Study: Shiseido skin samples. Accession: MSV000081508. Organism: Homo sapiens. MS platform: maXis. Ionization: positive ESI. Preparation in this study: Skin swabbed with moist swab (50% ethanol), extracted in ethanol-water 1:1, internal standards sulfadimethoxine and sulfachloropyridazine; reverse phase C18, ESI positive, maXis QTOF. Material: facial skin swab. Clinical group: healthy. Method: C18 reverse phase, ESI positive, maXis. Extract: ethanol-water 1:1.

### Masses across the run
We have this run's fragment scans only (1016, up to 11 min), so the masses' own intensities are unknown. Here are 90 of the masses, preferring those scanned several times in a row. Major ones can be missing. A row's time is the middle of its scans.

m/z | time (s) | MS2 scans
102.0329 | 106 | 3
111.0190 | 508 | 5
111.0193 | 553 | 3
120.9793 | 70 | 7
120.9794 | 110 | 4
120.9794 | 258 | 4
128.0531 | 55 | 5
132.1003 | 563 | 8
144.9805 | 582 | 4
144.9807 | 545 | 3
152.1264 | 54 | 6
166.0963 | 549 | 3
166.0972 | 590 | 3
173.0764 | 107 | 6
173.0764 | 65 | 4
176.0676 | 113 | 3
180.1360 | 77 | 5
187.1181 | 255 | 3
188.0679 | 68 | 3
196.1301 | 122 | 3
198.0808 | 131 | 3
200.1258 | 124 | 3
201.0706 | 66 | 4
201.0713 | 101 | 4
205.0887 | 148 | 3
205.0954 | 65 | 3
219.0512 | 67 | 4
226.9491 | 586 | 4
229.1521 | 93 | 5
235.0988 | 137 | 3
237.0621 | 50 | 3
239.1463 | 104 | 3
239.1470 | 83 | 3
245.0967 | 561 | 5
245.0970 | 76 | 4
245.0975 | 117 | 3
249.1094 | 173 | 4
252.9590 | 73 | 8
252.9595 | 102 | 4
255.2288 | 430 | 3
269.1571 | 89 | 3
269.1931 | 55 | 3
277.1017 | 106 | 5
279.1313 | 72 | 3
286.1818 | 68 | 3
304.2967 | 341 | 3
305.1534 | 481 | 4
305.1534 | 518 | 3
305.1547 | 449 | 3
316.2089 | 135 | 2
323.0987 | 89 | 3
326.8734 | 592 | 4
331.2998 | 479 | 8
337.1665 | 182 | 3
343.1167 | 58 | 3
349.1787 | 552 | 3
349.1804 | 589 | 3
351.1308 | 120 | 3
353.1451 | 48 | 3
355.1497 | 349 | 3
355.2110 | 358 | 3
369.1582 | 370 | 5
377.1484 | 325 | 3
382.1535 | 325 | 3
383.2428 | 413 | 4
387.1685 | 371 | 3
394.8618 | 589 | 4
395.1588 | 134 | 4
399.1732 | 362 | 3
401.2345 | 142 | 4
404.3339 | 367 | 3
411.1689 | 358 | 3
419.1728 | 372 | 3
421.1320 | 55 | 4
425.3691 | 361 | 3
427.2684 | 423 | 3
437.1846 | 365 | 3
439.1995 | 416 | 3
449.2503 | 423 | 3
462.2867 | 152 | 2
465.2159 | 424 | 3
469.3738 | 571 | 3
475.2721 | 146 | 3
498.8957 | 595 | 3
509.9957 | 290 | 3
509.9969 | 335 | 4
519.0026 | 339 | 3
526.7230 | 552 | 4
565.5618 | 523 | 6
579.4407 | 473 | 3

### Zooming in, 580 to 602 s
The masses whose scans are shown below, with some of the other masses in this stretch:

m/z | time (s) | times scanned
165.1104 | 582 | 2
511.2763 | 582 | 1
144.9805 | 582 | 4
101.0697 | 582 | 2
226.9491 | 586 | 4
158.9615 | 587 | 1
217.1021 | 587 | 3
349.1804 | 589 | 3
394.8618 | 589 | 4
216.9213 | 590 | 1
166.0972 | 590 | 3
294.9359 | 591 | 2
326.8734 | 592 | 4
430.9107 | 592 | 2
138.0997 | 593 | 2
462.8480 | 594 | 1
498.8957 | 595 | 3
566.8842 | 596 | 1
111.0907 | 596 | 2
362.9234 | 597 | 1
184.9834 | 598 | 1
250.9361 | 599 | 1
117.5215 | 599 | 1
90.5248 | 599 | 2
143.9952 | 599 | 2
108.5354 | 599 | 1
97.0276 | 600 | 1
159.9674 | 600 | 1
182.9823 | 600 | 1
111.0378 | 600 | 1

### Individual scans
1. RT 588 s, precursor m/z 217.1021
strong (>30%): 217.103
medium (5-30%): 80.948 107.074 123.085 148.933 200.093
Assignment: Likely inorganic or metal-containing ion. A better scan would help confirm this.

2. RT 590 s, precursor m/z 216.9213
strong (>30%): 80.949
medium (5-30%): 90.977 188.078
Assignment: Likely salt cluster ion: C2H2O4ClNa4+. A better scan would help confirm this.

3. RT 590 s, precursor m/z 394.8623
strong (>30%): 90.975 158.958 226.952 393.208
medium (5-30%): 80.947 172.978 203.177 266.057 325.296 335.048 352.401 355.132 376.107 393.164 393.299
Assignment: Likely inorganic or metal-containing ion. A better scan would help confirm this.

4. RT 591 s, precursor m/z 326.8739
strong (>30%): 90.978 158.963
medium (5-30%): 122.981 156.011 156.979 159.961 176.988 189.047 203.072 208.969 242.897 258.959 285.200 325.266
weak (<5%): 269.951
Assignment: Likely inorganic or metal-containing ion.

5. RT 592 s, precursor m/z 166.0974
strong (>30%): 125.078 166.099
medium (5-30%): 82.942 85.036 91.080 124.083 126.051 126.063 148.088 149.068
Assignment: Ion formula probably C8H12N3O+. A better scan would help confirm this.

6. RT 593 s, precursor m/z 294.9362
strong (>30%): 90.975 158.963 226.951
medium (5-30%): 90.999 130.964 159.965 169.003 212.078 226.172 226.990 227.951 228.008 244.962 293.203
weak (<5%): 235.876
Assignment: Likely salt cluster ion.

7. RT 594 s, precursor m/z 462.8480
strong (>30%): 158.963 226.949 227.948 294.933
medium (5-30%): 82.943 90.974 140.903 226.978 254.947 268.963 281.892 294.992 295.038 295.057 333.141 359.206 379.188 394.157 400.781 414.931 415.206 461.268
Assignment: Likely inorganic or metal-containing ion. A better scan would help confirm this.

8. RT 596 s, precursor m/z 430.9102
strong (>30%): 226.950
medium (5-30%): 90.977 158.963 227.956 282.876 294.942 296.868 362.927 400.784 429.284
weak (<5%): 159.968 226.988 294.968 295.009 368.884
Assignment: Likely salt cluster ion.

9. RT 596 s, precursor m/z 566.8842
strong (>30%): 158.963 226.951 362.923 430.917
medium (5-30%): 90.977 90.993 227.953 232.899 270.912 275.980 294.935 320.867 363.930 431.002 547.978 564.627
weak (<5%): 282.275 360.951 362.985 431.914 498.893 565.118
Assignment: Likely salt cluster ion.

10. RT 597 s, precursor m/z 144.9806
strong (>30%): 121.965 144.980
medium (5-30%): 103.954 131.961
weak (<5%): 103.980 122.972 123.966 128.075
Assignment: Likely iron adduct ion: FeC3H7NO2+. A better scan would help confirm this.

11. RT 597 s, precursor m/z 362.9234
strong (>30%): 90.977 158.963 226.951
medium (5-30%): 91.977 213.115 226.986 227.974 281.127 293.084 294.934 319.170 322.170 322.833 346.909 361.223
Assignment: Likely salt cluster ion.

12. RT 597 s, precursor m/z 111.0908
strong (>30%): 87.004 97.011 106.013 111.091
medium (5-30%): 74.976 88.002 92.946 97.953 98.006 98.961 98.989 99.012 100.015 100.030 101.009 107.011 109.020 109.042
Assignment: Ion formula probably C6H11N2+. A better scan would help confirm this. Much of the strong signal is not assigned to this ion.

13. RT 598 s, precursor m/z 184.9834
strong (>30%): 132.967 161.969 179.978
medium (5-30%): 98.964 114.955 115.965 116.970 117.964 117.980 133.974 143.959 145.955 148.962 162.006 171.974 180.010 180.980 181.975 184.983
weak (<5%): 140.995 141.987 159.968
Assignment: Likely inorganic or metal-containing ion.

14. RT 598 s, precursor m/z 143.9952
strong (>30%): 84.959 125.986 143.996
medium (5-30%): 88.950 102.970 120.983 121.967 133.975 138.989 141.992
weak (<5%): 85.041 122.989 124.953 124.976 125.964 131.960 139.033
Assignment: Likely inorganic or metal-containing ion.

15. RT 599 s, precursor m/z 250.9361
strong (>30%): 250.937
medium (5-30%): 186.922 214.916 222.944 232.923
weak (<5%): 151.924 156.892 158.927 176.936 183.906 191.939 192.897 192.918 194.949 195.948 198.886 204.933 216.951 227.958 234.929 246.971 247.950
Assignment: Ion formula probably C4H5NaO7PS+. A better scan would help confirm this.
Peak assignments:
- 158.927 C2HNaO3PS+
- 186.922 C3HNaO4PS+
- 204.933 C3H3NaO5PS+
- 216.951 C4H3NaO7P+
- 222.944 C3H5NaO6PS+
- 250.937 C4H5NaO7PS+ (precursor)

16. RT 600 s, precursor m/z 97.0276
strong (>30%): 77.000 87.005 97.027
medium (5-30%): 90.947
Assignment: Ion formula probably C5H5O2+. A better scan would help confirm this. Much of the strong signal is not assigned to this ion.

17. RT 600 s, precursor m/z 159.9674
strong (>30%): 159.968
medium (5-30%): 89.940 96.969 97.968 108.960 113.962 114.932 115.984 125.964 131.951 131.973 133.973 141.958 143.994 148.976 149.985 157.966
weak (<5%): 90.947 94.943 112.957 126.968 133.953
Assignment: Likely inorganic or metal-containing ion. A better scan would help confirm this.

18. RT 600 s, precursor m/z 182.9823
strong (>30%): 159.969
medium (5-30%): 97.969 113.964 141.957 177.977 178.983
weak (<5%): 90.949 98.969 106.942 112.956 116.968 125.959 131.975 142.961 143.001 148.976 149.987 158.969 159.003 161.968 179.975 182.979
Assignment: Likely inorganic or metal-containing ion.

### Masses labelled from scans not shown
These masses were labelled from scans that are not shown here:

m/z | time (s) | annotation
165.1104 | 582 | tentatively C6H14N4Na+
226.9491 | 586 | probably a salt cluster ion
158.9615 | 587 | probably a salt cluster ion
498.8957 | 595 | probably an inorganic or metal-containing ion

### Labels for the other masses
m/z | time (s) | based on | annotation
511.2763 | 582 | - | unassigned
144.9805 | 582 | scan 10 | probably an iron adduct ion
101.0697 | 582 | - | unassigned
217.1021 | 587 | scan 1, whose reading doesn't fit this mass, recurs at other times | unassigned (perhaps background, or a peak's tail)
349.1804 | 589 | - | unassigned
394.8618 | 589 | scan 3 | probably an inorganic or metal-containing ion
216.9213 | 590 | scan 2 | probably a salt cluster ion
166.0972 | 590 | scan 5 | tentatively C8H12N3O+
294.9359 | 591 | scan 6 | probably a salt cluster ion
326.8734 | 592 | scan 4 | probably an inorganic or metal-containing ion
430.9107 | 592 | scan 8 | probably a salt cluster ion
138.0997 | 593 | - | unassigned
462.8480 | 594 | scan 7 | probably an inorganic or metal-containing ion
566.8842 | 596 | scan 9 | probably a salt cluster ion
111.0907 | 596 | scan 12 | tentatively C6H11N2+ (the spectrum may be mixed)
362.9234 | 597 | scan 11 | probably a salt cluster ion
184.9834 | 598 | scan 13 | probably an inorganic or metal-containing ion
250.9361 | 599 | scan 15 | tentatively C4H5NaO7PS+
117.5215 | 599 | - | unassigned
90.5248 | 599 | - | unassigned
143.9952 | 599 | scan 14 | probably an inorganic or metal-containing ion
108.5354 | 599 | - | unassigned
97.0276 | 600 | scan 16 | tentatively C5H5O2+ (the spectrum may be mixed)
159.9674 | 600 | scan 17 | probably an inorganic or metal-containing ion
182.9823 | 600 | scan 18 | probably an inorganic or metal-containing ion
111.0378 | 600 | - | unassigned